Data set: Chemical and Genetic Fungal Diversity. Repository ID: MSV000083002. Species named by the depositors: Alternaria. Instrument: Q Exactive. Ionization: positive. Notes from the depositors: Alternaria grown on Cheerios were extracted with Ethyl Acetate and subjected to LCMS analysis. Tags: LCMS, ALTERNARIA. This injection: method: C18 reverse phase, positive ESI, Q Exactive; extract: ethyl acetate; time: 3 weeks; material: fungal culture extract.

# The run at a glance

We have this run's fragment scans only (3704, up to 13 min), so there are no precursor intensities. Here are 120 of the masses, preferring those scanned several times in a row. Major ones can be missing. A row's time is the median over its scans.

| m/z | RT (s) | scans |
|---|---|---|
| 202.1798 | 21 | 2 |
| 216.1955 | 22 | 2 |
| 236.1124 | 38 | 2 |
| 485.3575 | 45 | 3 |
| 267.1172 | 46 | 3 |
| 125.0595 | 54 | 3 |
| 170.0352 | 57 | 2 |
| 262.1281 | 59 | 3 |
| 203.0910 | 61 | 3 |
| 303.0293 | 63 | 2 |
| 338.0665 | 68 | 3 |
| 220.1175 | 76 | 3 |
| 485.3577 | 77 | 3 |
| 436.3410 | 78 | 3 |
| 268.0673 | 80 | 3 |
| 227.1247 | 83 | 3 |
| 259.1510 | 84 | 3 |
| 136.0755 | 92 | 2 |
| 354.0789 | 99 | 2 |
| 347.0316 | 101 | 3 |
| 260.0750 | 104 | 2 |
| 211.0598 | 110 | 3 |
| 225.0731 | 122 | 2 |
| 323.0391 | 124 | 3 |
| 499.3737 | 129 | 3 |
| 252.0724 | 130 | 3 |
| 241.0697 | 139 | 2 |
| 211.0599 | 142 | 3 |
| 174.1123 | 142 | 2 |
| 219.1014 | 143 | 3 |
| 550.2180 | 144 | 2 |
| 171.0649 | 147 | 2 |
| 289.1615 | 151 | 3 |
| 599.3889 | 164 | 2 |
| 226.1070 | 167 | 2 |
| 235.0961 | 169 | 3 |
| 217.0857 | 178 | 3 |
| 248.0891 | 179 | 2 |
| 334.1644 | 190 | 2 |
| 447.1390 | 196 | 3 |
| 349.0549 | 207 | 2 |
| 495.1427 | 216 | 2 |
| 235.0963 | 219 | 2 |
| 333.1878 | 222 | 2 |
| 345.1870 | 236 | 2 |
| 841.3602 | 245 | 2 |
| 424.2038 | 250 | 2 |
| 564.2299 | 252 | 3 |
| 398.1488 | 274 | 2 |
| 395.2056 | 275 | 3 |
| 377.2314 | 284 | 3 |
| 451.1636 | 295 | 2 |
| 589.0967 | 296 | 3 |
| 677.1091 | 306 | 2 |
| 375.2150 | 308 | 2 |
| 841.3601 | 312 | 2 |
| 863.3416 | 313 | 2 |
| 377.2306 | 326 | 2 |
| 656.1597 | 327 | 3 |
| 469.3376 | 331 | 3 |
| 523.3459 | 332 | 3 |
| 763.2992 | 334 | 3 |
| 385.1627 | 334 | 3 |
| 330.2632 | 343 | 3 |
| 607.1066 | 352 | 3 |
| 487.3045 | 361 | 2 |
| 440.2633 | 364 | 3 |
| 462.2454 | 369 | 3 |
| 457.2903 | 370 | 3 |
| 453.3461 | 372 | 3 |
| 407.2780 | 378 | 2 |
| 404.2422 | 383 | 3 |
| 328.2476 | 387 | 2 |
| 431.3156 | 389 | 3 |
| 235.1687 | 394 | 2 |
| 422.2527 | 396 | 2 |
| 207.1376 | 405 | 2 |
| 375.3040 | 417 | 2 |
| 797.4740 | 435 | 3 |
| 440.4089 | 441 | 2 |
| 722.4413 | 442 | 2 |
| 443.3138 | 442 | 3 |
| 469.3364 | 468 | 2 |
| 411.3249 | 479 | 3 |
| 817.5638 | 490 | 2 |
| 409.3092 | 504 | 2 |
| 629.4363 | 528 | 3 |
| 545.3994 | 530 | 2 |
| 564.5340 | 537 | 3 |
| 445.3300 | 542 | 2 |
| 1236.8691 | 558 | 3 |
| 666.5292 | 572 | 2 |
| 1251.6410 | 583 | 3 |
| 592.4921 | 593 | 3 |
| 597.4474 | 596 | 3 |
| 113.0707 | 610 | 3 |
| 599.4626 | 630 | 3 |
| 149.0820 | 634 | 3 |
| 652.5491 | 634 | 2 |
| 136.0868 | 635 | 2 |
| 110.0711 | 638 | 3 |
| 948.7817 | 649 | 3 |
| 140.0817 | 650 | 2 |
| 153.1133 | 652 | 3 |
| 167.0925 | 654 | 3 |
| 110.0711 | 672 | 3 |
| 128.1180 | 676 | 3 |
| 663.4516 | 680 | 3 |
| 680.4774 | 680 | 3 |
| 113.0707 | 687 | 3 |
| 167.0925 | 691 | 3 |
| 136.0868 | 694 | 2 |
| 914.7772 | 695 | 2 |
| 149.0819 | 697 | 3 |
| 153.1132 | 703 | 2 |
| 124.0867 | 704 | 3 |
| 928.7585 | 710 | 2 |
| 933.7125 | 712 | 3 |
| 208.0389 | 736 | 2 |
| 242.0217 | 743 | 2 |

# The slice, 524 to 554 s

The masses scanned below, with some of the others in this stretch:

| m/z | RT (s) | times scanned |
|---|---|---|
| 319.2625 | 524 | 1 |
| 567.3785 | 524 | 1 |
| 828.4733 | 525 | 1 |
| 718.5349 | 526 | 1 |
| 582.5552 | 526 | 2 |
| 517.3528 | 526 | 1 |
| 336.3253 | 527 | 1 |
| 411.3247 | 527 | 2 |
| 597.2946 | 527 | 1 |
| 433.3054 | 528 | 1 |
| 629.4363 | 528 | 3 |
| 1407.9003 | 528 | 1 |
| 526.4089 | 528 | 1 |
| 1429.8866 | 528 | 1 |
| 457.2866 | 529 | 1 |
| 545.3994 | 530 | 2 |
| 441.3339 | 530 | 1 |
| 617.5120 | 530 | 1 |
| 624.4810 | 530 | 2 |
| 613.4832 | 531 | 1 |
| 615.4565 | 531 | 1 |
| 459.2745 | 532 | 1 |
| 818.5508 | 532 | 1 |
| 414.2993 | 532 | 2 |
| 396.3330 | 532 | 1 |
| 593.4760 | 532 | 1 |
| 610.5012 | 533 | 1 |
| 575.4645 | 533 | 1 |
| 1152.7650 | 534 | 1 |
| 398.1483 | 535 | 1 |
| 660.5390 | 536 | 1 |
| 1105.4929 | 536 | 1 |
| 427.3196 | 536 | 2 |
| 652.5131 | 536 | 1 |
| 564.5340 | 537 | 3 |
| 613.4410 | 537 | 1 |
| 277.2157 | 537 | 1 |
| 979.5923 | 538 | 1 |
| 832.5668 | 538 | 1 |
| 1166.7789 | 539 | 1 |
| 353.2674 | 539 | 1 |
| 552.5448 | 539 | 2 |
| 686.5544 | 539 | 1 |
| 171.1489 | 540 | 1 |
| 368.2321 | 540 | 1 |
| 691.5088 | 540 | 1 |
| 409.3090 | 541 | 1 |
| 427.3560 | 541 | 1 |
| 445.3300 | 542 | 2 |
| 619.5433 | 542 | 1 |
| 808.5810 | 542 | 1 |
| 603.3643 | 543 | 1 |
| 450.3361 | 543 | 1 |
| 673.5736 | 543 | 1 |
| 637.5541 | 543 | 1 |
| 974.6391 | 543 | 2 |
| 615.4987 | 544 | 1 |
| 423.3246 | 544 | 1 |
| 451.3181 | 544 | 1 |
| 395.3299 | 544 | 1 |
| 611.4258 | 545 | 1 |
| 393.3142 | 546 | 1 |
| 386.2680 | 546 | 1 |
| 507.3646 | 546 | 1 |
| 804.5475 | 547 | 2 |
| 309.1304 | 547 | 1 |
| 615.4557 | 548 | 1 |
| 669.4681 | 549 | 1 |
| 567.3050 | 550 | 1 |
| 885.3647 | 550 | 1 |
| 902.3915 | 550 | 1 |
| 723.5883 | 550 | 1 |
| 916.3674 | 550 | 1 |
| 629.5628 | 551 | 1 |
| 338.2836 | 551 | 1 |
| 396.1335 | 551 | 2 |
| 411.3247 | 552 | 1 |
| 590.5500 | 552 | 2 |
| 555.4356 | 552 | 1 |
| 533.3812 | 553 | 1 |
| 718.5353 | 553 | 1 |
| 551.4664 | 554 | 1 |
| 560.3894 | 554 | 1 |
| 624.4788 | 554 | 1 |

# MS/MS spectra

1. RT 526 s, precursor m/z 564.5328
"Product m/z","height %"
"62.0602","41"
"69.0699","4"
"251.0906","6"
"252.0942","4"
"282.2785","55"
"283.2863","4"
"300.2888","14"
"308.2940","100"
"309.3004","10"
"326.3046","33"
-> C36H70NO3+; most likely C36H69NO3 as [M+H]+. No structure assigned. Class: Fatty Acyls.
Peaks: m/z 62.0602 C2H8NO+ | m/z 282.2785 C18H36NO+ | m/z 300.2888 C18H38NO2+ | m/z 308.2940 C20H38NO+ | m/z 326.3046 C20H40NO2+
Chance of each structure for C36H69NO3 [M+H]+: N-hexadecanoyl-N-(2-hydroxyethyl)octadec-9-enamide, CCCCCCCCC=CCCCCCCCC(=O)N(CCO)C(=O)CCCCCCCCCCCCCCC 0.19 | CCCCCCCCC=CCCCCCCCC(=O)NCCOC(=O)CCCCCCCCCCCCCCC (in silico) 0.10 | CCCCCCCCC=CCCCCCCCC(=O)OCCNC(=O)CCCCCCCCCCCCCCC (in silico) 0.07 | not listed 0.64

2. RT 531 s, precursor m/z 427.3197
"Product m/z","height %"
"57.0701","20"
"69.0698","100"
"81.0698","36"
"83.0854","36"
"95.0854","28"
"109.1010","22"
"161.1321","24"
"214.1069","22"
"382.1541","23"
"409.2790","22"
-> Ion formula C28H43O3+; adduct and structure open. Class: Steroids and steroid derivatives.
Peaks: m/z 57.0701 C4H9+ | m/z 69.0698 C5H9+ | m/z 81.0698 C6H9+ | m/z 83.0854 C6H11+ | m/z 95.0854 C7H11+ | m/z 109.1010 C8H13+ | m/z 161.1321 C12H17+
Chance of each structure for C28H42O3 [M+H]+: 5,8-Epidioxyergosta-6,9(11),22-trien-3-ol, CC(C)C(C)C=CC(C)C1CCC2C34C=CC5(CC(O)CCC5(C)C3=CCC12C)OO4 0.12 | not listed 0.88

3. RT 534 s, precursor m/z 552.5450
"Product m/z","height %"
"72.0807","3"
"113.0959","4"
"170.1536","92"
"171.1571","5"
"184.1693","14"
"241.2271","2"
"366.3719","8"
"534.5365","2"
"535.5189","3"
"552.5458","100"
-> C34H70N3O2+; most likely C34H69N3O2 as [M+H]+. No structure assigned. Class: Fatty Acyls.
Peaks: m/z 113.0959 C7H13O+ | m/z 170.1536 C10H20NO+ | m/z 184.1693 C11H22NO+ | m/z 366.3719 C24H48NO+ | m/z 552.5458 C34H70N3O2+ (precursor)
Chance of each structure for C34H69N3O2 [M+H]+: CCCCCCCCCCCCCCCCCCCC(=O)NCCCCNCCCNC(=O)CCCCCC (in silico) 0.12 | not listed 0.88

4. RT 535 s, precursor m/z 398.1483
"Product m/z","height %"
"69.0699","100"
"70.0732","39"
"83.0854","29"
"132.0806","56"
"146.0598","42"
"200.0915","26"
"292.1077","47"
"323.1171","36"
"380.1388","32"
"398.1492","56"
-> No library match. Ranked ion formulas (unconfirmed): C15H30NO7P2+, score 0.37. Mass differences fit H2O to 380.1388, C2H5NO2 to 323.1171. Small ions: 132.0806 C9H10N+, 83.0854 C6H11+, 69.0699 C5H9+.

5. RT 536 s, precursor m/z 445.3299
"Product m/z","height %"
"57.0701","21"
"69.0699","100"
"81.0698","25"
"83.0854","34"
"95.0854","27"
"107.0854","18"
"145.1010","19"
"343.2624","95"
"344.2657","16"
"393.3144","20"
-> C28H45O4+; most likely C28H44O4 as [M+H]+. No structure assigned.
Peaks: m/z 57.0701 C4H9+ | m/z 69.0699 C5H9+ | m/z 81.0698 C6H9+ | m/z 83.0854 C6H11+ | m/z 95.0854 C7H11+ | m/z 107.0854 C8H11+ | m/z 145.1010 C11H13+ | m/z 343.2624 C23H35O2+

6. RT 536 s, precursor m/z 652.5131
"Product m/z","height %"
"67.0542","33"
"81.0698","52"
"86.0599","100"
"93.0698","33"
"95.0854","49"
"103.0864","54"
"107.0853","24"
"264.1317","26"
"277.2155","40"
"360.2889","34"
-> Tentative composition C38H70NO7+. A better scan would help confirm this.
Peaks: m/z 67.0542 C5H7+ | m/z 81.0698 C6H9+ | m/z 93.0698 C7H9+ | m/z 95.0854 C7H11+ | m/z 107.0853 C8H11+ | m/z 277.2155 C18H29O2+ | m/z 360.2889 C23H38NO2+

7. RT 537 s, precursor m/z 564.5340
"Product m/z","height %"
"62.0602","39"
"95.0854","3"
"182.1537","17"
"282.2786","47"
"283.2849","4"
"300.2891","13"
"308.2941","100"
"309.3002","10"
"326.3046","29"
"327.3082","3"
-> C36H70NO3+; most likely C36H69NO3 as [M+H]+. No structure assigned. Class: Fatty Acyls.
Peaks: m/z 62.0602 C2H8NO+ | m/z 182.1537 C11H20NO+ | m/z 282.2786 C18H36NO+ | m/z 300.2891 C18H38NO2+ | m/z 308.2941 C20H38NO+ | m/z 326.3046 C20H40NO2+
Chance of each structure for C36H69NO3 [M+H]+: N-hexadecanoyl-N-(2-hydroxyethyl)octadec-9-enamide, CCCCCCCCC=CCCCCCCCC(=O)N(CCO)C(=O)CCCCCCCCCCCCCCC 0.19 | CCCCCCCCC=CCCCCCCCC(=O)NCCOC(=O)CCCCCCCCCCCCCCC (in silico) 0.10 | CCCCCCCCC=CCCCCCCCC(=O)OCCNC(=O)CCCCCCCCCCCCCCC (in silico) 0.07 | not listed 0.64

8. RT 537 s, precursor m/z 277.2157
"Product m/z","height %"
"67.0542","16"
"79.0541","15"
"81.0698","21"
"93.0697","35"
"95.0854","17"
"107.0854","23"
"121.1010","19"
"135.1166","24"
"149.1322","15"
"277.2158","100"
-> Ion formula C18H29O2+; adduct and structure open.
Peaks: m/z 67.0542 C5H7+ | m/z 79.0541 C6H7+ | m/z 81.0698 C6H9+ | m/z 93.0697 C7H9+ | m/z 95.0854 C7H11+ | m/z 107.0854 C8H11+ | m/z 121.1010 C9H13+ | m/z 135.1166 C10H15+ | m/z 149.1322 C11H17+ | m/z 277.2158 C18H29O2+ (precursor)

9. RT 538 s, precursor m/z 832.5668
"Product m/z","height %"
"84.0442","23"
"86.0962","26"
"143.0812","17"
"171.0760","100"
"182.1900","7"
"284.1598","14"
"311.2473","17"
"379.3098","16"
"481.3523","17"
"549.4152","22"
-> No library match. Formula: undetermined. Small ions: 171.0760 C7H11N2O3+, 143.0812 C6H11N2O2+, 86.0962 C5H12N+, 84.0442 C4H6NO+. Possible markers: 84.0442 (glutamate or glutamine fragment).

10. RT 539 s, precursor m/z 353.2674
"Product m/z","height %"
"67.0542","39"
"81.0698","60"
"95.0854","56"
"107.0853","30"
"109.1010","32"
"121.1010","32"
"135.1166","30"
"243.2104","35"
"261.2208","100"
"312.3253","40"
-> Ion formula C21H37O4+; adduct and structure open. Class: Fatty Acyls.
Peaks: m/z 67.0542 C5H7+ | m/z 81.0698 C6H9+ | m/z 95.0854 C7H11+ | m/z 107.0853 C8H11+ | m/z 109.1010 C8H13+ | m/z 121.1010 C9H13+ | m/z 135.1166 C10H15+ | m/z 243.2104 C18H27+ | m/z 261.2208 C18H29O+ (loss of C3H8O3)

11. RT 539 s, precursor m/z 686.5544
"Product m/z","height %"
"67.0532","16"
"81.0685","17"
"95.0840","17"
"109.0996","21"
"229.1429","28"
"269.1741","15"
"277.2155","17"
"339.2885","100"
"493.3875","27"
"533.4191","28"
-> Tentative composition C39H76NO8+.
Peaks: m/z 67.0532 C5H7+ | m/z 229.1429 C12H21O4+ | m/z 269.1741 C15H25O4+ | m/z 277.2155 C18H29O2+ | m/z 339.2885 C21H39O3+

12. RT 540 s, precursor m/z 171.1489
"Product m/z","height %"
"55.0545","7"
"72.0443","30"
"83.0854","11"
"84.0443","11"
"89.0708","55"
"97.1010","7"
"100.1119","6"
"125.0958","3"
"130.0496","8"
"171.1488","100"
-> C9H19N2O+; most likely C9H18N2O as [M+H]+. No structure assigned.
Peaks: m/z 55.0545 C4H7+ | m/z 72.0443 C3H6NO+ (loss of C6H13N) | m/z 83.0854 C6H11+ (loss of C3H8N2O) | m/z 84.0443 C4H6NO+ (loss of C5H13N) | m/z 89.0708 C3H9N2O+ (loss of C6H10) | m/z 97.1010 C7H13+ (loss of C2H6N2O) | m/z 100.1119 C6H14N+ (loss of C3H5NO) | m/z 125.0958 C8H13O+ (loss of CH6N2) | m/z 171.1488 C9H19N2O+ (precursor)
Chance of each structure for C9H18N2O [M+H]+: 3-Cyclohexyl-1,1-dimethylurea, CN(C)C(=O)NC1CCCCC1 0.14 | not listed 0.86

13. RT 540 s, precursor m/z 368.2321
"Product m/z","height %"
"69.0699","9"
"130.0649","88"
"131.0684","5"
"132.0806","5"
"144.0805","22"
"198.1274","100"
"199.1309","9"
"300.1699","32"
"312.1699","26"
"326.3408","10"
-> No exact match. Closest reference: Tryprostatin B, CC(C)=CCc1[nH]c2ccccc2c1CC1NC(=O)C2CCCN2C1=O ([M+H]+ 352.2020), shifted by +16.0313 (+CH4). 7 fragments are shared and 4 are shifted. Likely C22H29N3O2, observed as [M+H]+. The formula is firmer than the structure.
Peaks: m/z 69.0699 C5H9+ | m/z 130.0649 C9H8N+ | m/z 198.1274 C14H16N+ | m/z 300.1699 C17H22N3O2+ (loss of C5H8) | m/z 312.1699 C18H22N3O2+ (loss of C4H8)

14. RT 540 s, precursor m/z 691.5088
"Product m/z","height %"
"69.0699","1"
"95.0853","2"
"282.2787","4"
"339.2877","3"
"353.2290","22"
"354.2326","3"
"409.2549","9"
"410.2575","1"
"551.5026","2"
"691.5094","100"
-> Tentative composition C36H71N2O10+. Another ion of the same compound would help confirm this.

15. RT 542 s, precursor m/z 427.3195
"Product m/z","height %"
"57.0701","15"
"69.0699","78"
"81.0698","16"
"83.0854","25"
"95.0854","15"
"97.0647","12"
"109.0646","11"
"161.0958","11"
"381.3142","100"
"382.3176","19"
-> Ion formula C28H43O3+; adduct and structure open. Class: Steroids and steroid derivatives.
Peaks: m/z 57.0701 C4H9+ | m/z 69.0699 C5H9+ | m/z 81.0698 C6H9+ | m/z 83.0854 C6H11+ | m/z 95.0854 C7H11+ | m/z 97.0647 C6H9O+ | m/z 109.0646 C7H9O+ | m/z 161.0958 C11H13O+ | m/z 381.3142 C27H41O+ (loss of CH2O2)

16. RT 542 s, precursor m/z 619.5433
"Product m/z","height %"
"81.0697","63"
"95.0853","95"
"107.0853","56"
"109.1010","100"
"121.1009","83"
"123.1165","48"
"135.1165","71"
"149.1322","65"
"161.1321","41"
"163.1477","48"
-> Formula only (level 4): ion C43H71O2+; adduct uncertain.
Peaks: m/z 81.0697 C6H9+ | m/z 95.0853 C7H11+ | m/z 107.0853 C8H11+ | m/z 109.1010 C8H13+ | m/z 121.1009 C9H13+ | m/z 123.1165 C9H15+ | m/z 135.1165 C10H15+ | m/z 149.1322 C11H17+ | m/z 161.1321 C12H17+ | m/z 163.1477 C12H19+

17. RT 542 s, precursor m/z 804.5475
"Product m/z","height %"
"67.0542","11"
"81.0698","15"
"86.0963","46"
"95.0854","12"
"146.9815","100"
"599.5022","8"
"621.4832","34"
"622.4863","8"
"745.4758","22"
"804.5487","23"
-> A weak lead: PC 36:4, C44H80NO8P, [M+Na]+.
Peaks: m/z 67.0542 C5H7+ | m/z 81.0698 C6H9+ | m/z 86.0963 C5H12N+ | m/z 95.0854 C7H11+ | m/z 146.9815 C2H5NaO4P+ | m/z 599.5022 C39H67O4+ | m/z 745.4758 C41H71NaO8P+ (loss of C3H9N) | m/z 804.5487 C44H80NNaO8P+ (precursor)

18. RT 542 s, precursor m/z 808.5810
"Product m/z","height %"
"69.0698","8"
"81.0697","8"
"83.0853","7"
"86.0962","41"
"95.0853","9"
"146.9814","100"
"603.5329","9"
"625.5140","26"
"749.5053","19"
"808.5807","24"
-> C44H84NNaO8P+; most likely C44H84NO8P as [M+Na]+. No structure assigned. Class: Glycerophospholipids.
Peaks: m/z 69.0698 C5H9+ | m/z 81.0697 C6H9+ | m/z 83.0853 C6H11+ | m/z 86.0962 C5H12N+ | m/z 95.0853 C7H11+ | m/z 146.9814 C2H5NaO4P+ | m/z 749.5053 C41H75NaO8P+ (loss of C3H9N) | m/z 808.5807 C44H84NNaO8P+ (precursor)

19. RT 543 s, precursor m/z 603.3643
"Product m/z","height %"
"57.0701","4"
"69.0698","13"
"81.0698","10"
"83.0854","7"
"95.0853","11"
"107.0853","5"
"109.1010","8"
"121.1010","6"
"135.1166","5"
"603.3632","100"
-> C36H52NaO6+; most likely C36H52O6 as [M+Na]+. No structure assigned.
Peaks: m/z 57.0701 C4H9+ | m/z 69.0698 C5H9+ | m/z 81.0698 C6H9+ | m/z 83.0854 C6H11+ | m/z 95.0853 C7H11+ | m/z 107.0853 C8H11+ | m/z 109.1010 C8H13+ | m/z 121.1010 C9H13+ | m/z 135.1166 C10H15+ | m/z 603.3632 C36H52NaO6+ (precursor)

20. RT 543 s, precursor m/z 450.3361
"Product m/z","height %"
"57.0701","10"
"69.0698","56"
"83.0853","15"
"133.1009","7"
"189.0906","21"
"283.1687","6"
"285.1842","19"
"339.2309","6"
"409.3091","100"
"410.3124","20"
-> Tentative composition C30H44NO2+. Another ion of the same compound would help confirm this.
Peaks: m/z 57.0701 C4H9+ | m/z 69.0698 C5H9+ | m/z 83.0853 C6H11+ | m/z 133.1009 C10H13+ | m/z 189.0906 C12H13O2+ | m/z 283.1687 C19H23O2+ | m/z 285.1842 C19H25O2+ | m/z 339.2309 C23H31O2+ | m/z 409.3091 C28H41O2+ (loss of C2H3N)

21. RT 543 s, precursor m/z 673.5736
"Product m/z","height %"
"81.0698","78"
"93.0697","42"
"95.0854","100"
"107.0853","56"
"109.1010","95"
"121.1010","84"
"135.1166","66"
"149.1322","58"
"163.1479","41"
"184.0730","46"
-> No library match. Ranked ion formulas (unconfirmed): C43H77O5+, score 0.51. If right, neutral C43H76O5, [M+H]+. If C43H77O5+: assigned product ions: 163.1479 C12H19+, 149.1322 C11H17+, 135.1166 C10H15+, 121.1010 C9H13+, 109.1010 C8H13+, 107.0853 C8H11+, 95.0854 C7H11+, 93.0697 C7H9+, 81.0698 C6H9+.

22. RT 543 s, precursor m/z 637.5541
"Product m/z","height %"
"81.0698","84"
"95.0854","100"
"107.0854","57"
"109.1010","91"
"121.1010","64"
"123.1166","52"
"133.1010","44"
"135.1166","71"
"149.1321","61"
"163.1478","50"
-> Ion C43H73O3+; neutral C43H72O3, RDBE 8; structure open.
Peaks: m/z 81.0698 C6H9+ | m/z 95.0854 C7H11+ | m/z 107.0854 C8H11+ | m/z 109.1010 C8H13+ | m/z 121.1010 C9H13+ | m/z 123.1166 C9H15+ | m/z 133.1010 C10H13+ | m/z 135.1166 C10H15+ | m/z 149.1321 C11H17+ | m/z 163.1478 C12H19+

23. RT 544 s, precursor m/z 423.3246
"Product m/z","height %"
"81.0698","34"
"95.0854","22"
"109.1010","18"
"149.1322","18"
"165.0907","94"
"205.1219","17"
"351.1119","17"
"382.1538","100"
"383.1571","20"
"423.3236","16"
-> Tentative composition C29H43O2+.
Peaks: m/z 81.0698 C6H9+ | m/z 95.0854 C7H11+ | m/z 109.1010 C8H13+ | m/z 149.1322 C11H17+ | m/z 165.0907 C10H13O2+ | m/z 205.1219 C13H17O2+ | m/z 423.3236 C29H43O2+ (precursor)
Chance of each structure: Vatiquinone, CC(C)=CCCC(C)=CCCC(C)=CCCC(C)(O)CCC1=C(C)C(=O)C(C)=C(C)C1=O as [M+H-H2O]+ 0.27 | CC(C)=CCCC(C)=CC=CC(C)=CCCC1(C)CCc2c(C)c(O)c(C)c(C)c2O1 as [M+H]+ 0.12 | CC(C=CC1C(C)CCCC1(C)C)=CC=CC1(C)CCc2c(C)c(O)c(C)c(C)c2O1 as [M+H]+ 0.04 | not listed 0.57

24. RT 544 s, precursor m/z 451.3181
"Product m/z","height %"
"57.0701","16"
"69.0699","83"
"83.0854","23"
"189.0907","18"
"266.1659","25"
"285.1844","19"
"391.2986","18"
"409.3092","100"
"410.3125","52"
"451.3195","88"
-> Tentative composition C30H43O3+. A better scan would help confirm this.
Peaks: m/z 57.0701 C4H9+ | m/z 69.0699 C5H9+ | m/z 83.0854 C6H11+ | m/z 189.0907 C12H13O2+ | m/z 266.1659 C19H22O+• | m/z 285.1844 C19H25O2+ | m/z 391.2986 C28H39O+ (loss of C2H4O2) | m/z 409.3092 C28H41O2+ (loss of C2H2O) | m/z 451.3195 C30H43O3+ (precursor)

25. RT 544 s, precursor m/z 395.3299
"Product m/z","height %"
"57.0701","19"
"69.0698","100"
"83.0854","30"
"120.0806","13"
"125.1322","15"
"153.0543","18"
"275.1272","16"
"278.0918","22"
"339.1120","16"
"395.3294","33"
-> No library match. Ranked ion formulas (unconfirmed): C28H43O+, score 0.85. If C28H43O+: assigned ions: 125.1322 C9H17+, 83.0854 C6H11+, 69.0698 C5H9+, 57.0701 C4H9+.

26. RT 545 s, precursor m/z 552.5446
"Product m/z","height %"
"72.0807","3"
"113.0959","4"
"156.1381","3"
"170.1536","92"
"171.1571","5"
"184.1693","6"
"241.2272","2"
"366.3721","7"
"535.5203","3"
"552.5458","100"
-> C34H70N3O2+; most likely C34H69N3O2 as [M+H]+. No structure assigned. Class: Fatty Acyls.
Peaks: m/z 170.1536 C10H20NO+ | m/z 184.1693 C11H22NO+ | m/z 366.3721 C24H48NO+ | m/z 552.5458 C34H70N3O2+ (precursor)
Chance of each structure for C34H69N3O2 [M+H]+: CCCCCCCCCCCCCCCCCCCC(=O)NCCCCNCCCNC(=O)CCCCCC (in silico) 0.12 | not listed 0.88

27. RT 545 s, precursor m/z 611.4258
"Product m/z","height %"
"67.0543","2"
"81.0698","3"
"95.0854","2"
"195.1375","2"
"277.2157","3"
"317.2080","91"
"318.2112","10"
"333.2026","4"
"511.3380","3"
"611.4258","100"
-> Tentative composition C36H60NaO6+. Another ion of the same compound would help confirm this.
Peaks: m/z 317.2080 C18H30NaO3+ | m/z 333.2026 C18H30NaO4+ | m/z 611.4258 C36H60NaO6+ (precursor)

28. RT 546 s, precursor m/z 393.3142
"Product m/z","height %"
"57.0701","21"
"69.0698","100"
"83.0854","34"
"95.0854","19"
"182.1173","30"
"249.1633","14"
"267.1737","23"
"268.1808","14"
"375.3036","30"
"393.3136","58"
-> Ion formula C28H41O+; adduct and structure open. Class: Steroids and steroid derivatives.
Peaks: m/z 57.0701 C4H9+ | m/z 69.0698 C5H9+ | m/z 83.0854 C6H11+ | m/z 95.0854 C7H11+ | m/z 249.1633 C19H21+ | m/z 267.1737 C19H23O+ | m/z 268.1808 C19H24O+• | m/z 375.3036 C28H39+ (loss of H2O) | m/z 393.3136 C28H41O+ (precursor)

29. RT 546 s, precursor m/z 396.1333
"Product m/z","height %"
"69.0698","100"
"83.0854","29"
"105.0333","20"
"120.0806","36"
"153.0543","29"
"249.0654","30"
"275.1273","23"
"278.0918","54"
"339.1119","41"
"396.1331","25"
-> Ion formula C24H18N3O3+; adduct and structure open. Class: Pyrimidodiazepines.
Peaks: m/z 105.0333 C7H5O+ | m/z 120.0806 C8H10N+ | m/z 153.0543 C8H9O3+ | m/z 249.0654 C15H9N2O2+ | m/z 278.0918 C16H12N3O2+ | m/z 339.1119 C22H15N2O2+ (loss of C2H3NO) | m/z 396.1331 C24H18N3O3+ (precursor)

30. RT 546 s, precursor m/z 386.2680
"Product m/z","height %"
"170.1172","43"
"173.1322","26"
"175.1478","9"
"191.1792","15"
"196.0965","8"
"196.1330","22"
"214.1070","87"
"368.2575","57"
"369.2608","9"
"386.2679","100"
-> C24H36NO3+; most likely C24H35NO3 as [M+H]+. No structure assigned.
Peaks: m/z 170.1172 C9H16NO2+ | m/z 173.1322 C13H17+ | m/z 175.1478 C13H19+ | m/z 191.1792 C14H23+ | m/z 196.0965 C10H14NO3+ | m/z 196.1330 C11H18NO2+ | m/z 368.2575 C24H34NO2+ (loss of H2O) | m/z 386.2679 C24H36NO3+ (precursor)

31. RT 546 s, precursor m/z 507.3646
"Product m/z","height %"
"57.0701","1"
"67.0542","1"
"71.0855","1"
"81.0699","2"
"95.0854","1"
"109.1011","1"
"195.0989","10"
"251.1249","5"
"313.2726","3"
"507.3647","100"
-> Tentative composition C28H52NaO6+.
Peaks: m/z 57.0701 C4H9+ | m/z 67.0542 C5H7+ | m/z 71.0855 C5H11+ | m/z 81.0699 C6H9+ | m/z 95.0854 C7H11+ | m/z 109.1011 C8H13+ | m/z 195.0989 C9H16NaO3+ | m/z 251.1249 C12H20NaO4+ | m/z 313.2726 C19H37O3+ | m/z 507.3647 C28H52NaO6+ (precursor)

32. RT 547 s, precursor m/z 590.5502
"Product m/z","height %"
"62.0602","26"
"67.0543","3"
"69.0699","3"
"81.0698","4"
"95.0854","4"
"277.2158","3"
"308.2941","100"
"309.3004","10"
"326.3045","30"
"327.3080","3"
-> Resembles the [M+H-H2O]+ spectrum of Cer 36:2;O2 (m/z 546.5245); the precursor differs by +C2H4O. (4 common, 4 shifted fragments) That gives C38H72NO3+. Treat the relationship as a lead only.
Peaks: m/z 81.0698 C6H9+ | m/z 95.0854 C7H11+ | m/z 308.2941 C20H38NO+ | m/z 326.3045 C20H40NO2+

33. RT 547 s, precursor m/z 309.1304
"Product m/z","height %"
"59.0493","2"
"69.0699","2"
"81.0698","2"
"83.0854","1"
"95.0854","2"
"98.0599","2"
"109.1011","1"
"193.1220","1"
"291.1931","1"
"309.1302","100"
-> Tentative composition C14H22NaO6+.
Peaks: m/z 59.0493 C3H7O+ | m/z 69.0699 C5H9+ | m/z 81.0698 C6H9+ | m/z 83.0854 C6H11+ | m/z 95.0854 C7H11+ | m/z 109.1011 C8H13+ | m/z 193.1220 C12H17O2+ | m/z 309.1302 C14H22NaO6+ (precursor)

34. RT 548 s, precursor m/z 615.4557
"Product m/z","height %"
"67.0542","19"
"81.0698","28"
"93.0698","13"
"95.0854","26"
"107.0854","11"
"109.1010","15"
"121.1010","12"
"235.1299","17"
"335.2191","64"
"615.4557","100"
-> Tentative composition C36H64NaO6+. A better scan would help confirm this.
Peaks: m/z 67.0542 C5H7+ | m/z 81.0698 C6H9+ | m/z 93.0698 C7H9+ | m/z 95.0854 C7H11+ | m/z 107.0854 C8H11+ | m/z 109.1010 C8H13+ | m/z 121.1010 C9H13+ | m/z 235.1299 C12H20NaO3+ | m/z 335.2191 C18H32NaO4+ | m/z 615.4557 C36H64NaO6+ (precursor)

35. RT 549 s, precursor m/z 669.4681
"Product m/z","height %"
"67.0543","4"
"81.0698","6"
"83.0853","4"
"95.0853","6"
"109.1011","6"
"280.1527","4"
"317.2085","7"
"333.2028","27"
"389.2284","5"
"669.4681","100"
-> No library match. Formula: undetermined. Small ions: 109.1011 C8H13+, 95.0853 C7H11+, 83.0853 C6H11+, 81.0698 C6H9+, 67.0543 C5H7+.

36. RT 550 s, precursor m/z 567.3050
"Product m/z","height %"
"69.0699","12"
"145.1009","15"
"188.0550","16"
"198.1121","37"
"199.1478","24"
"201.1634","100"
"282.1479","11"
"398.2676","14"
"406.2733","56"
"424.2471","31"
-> Tentative composition C32H43N2O7+.
Peaks: m/z 69.0699 C5H9+ | m/z 145.1009 C11H13+ | m/z 188.0550 C7H10NO5+ | m/z 198.1121 C10H16NO3+ | m/z 199.1478 C15H19+ | m/z 201.1634 C15H21+ | m/z 282.1479 C18H20NO2+ | m/z 398.2676 C25H36NO3+ | m/z 406.2733 C27H36NO2+ | m/z 424.2471 C26H34NO4+

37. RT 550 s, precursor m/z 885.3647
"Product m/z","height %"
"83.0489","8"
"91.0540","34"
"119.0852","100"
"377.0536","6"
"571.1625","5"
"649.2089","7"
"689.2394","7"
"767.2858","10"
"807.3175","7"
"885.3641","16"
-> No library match. Formula: undetermined. Small ions: 119.0852 C9H11+, 91.0540 C7H7+, 83.0489 C5H7O+. Possible markers: 91.0540 (benzyl or tropylium).

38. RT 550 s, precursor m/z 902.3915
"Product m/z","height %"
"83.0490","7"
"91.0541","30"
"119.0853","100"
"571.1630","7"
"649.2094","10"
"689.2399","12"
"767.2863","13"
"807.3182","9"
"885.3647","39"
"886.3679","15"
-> Tentative composition C53H62NO8P2+.
Peaks: m/z 83.0490 C5H7O+ | m/z 91.0541 C7H7+ | m/z 119.0853 C9H11+ | m/z 571.1630 C29H33O8P2+ | m/z 649.2094 C35H39O8P2+ | m/z 767.2863 C44H49O8P2+ | m/z 807.3182 C47H53O8P2+ (loss of C6H9N) | m/z 885.3647 C53H59O8P2+ (loss of NH3)
Chance of each structure for C53H58O8P2 [M+NH4]+: CC(C)(c1ccccc1)c1ccc(OP2(=O)OCC3(CO2)COP(=O)(Oc2ccc(C(C)(C)c4ccccc4)cc2C(C)(C)c2ccccc2)OC3)c(C(C)(C)c2ccccc2)c1 0.46 | not listed 0.54

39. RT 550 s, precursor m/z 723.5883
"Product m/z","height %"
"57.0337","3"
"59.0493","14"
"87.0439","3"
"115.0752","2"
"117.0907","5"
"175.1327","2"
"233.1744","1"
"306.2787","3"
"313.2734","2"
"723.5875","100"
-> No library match. Ranked ion formulas (unconfirmed): C42H79N2O7+, score 0.30. Small ions: 117.0907 C6H13O2+, 115.0752 C6H11O2+, 87.0439 C4H7O2+, 59.0493 C3H7O+, 57.0337 C3H5O+.

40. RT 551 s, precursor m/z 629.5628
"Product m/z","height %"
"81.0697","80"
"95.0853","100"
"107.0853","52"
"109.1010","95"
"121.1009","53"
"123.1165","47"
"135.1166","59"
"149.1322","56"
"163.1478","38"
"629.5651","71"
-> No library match. Ranked ion formulas (unconfirmed): C45H73O+, score 0.46. Small ions: 163.1478 C12H19+, 149.1322 C11H17+, 135.1166 C10H15+, 123.1165 C9H15+, 121.1009 C9H13+, 109.1010 C8H13+, 107.0853 C8H11+, 95.0853 C7H11+, 81.0697 C6H9+.

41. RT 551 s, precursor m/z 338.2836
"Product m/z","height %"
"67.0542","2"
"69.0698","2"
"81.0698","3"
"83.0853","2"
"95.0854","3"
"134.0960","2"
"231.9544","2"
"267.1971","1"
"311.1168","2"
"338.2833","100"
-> Tentative composition C24H36N+. Another ion of the same compound would help confirm this.
Peaks: m/z 67.0542 C5H7+ | m/z 69.0698 C5H9+ | m/z 81.0698 C6H9+ | m/z 83.0853 C6H11+ | m/z 95.0854 C7H11+ | m/z 134.0960 C9H12N+ | m/z 267.1971 C19H25N+• | m/z 338.2833 C24H36N+ (precursor)

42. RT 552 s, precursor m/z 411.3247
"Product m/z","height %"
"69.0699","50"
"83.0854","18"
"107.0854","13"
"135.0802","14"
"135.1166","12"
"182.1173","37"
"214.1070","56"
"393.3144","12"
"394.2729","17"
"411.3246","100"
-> Ion formula C28H43O2+; adduct and structure open. Class: Steroids and steroid derivatives. A better scan would help confirm this.
Peaks: m/z 69.0699 C5H9+ | m/z 83.0854 C6H11+ | m/z 107.0854 C8H11+ | m/z 135.0802 C9H11O+ | m/z 135.1166 C10H15+ | m/z 393.3144 C28H41O+ (loss of H2O) | m/z 411.3246 C28H43O2+ (precursor)
Chance of each structure for C28H44O3 [M+H-H2O]+: Ergosterol peroxide, CC(C)C(C)C=CC(C)C1CCC2C1(C)CCC1C23C=CC2(CC(O)CCC12C)OO3 0.08 | CC(C)C(C)C=CC(C)C1CCC2C(=CC3OOCC4=C3CC(O)CC4)CCCC21C 0.04 | not listed 0.88

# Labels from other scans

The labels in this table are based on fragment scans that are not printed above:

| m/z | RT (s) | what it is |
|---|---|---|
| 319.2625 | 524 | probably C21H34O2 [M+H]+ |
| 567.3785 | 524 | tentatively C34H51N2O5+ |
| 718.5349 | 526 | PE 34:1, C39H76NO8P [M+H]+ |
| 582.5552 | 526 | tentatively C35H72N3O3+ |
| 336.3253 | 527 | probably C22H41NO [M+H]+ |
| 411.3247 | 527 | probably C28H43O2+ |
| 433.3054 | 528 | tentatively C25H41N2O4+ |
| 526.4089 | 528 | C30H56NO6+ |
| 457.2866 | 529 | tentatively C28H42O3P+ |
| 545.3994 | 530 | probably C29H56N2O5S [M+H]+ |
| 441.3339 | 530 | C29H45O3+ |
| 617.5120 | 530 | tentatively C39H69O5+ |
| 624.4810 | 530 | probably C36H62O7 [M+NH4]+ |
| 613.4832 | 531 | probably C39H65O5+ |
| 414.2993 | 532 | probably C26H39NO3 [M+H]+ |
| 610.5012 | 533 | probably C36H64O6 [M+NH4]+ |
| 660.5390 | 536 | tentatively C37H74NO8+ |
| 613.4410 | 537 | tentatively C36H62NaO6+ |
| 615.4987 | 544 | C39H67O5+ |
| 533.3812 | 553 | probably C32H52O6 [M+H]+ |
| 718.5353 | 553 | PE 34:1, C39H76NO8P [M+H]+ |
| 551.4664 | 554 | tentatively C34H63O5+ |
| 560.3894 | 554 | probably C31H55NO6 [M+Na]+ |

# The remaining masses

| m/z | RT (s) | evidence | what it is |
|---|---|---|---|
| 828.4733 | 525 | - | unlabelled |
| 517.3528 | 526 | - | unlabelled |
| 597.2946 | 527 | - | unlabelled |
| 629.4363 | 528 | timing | probably [M+Na]+ of the molecule that gives 624.4810 (C36H62O7) |
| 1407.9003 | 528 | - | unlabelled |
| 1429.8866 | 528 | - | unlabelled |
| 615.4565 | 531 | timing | probably [M+Na]+ of the molecule that gives 610.5012 (C36H64O6) |
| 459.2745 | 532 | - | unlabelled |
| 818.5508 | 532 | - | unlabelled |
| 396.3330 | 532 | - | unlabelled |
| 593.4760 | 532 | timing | probably [M+H]+ of the molecule that gives 610.5012 (C36H64O6) |
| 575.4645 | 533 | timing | probably [M+H-H2O]+ of the molecule that gives 610.5012 (C36H64O6) |
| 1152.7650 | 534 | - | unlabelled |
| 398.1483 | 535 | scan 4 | unlabelled |
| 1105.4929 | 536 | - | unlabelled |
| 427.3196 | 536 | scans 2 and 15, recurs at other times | C28H43O3+ (perhaps background, or a peak's tail) |
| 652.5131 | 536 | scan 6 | tentatively C38H70NO7+ |
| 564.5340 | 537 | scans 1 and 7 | probably C36H69NO3 [M+H]+ |
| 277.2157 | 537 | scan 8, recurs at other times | C18H29O2+ (perhaps background, or a peak's tail) |
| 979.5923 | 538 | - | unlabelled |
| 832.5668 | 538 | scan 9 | unlabelled |
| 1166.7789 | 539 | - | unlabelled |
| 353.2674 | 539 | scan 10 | C21H37O4+ |
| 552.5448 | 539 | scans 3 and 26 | probably C34H69N3O2 [M+H]+ |
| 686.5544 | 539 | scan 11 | tentatively C39H76NO8+ |
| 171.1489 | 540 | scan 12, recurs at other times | probably C9H18N2O [M+H]+ (perhaps background, or a peak's tail) |
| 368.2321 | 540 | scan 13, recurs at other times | probably C22H29N3O2 [M+H]+ (perhaps background, or a peak's tail) |
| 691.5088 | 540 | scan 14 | tentatively C36H71N2O10+ |
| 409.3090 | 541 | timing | probably [M+H-2H2O]+ of the molecule that gives 445.3300 (C28H44O4) |
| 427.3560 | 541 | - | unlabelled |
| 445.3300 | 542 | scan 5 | probably C28H44O4 [M+H]+ |
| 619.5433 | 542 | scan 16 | C43H71O2+ |
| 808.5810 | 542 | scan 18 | probably C44H84NO8P [M+Na]+ |
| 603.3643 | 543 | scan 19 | probably C36H52O6 [M+Na]+ |
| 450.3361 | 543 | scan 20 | tentatively C30H44NO2+ |
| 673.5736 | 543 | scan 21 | unlabelled |
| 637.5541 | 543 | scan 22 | C43H73O3+ |
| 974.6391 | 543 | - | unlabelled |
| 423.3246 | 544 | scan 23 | tentatively C29H43O2+ |
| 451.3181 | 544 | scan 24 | tentatively C30H43O3+ |
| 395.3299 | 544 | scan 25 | unlabelled |
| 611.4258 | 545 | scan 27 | tentatively C36H60NaO6+ |
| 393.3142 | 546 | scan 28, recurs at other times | C28H41O+ (perhaps background, or a peak's tail) |
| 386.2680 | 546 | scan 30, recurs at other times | probably C24H35NO3 [M+H]+ (perhaps background, or a peak's tail) |
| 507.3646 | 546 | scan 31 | tentatively C28H52NaO6+ |
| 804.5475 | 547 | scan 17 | tentatively PC 36:4, C44H80NO8P [M+Na]+ |
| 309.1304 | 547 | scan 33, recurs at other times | tentatively C14H22NaO6+ (perhaps background, or a peak's tail) |
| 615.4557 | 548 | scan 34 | tentatively C36H64NaO6+ |
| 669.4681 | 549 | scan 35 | unlabelled |
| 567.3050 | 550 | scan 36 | tentatively C32H43N2O7+ |
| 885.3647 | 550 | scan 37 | unlabelled |
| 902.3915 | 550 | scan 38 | tentatively C53H62NO8P2+ |
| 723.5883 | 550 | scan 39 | unlabelled |
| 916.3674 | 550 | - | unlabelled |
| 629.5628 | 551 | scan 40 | unlabelled |
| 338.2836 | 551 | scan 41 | tentatively C24H36N+ |
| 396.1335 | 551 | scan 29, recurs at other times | C24H18N3O3+ (perhaps background, or a peak's tail) |
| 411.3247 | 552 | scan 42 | probably C28H43O2+ |
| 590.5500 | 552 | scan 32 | C38H72NO3+ |
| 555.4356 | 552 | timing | probably [M+NH4]+ of the molecule that gives 560.3894 (C31H55NO6) |
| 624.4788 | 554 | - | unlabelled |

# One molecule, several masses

- At 530 s, 2 masses probably come from one molecule, C36H62O7: 624.4810 [M+NH4]+ and 629.4363 [M+Na]+.
- At 533 s, 4 masses probably come from one molecule, C36H64O6: 610.5012 [M+NH4]+, 593.4760 [M+H]+, 615.4565 [M+Na]+ and 575.4645 [M+H-H2O]+.
- At 542 s, 2 masses probably come from one molecule, C28H44O4: 445.3300 [M+H]+ and 409.3090 [M+H-2H2O]+.
- At 554 s, 2 masses probably come from one molecule, C31H55NO6: 560.3894 [M+Na]+ and 555.4356 [M+NH4]+.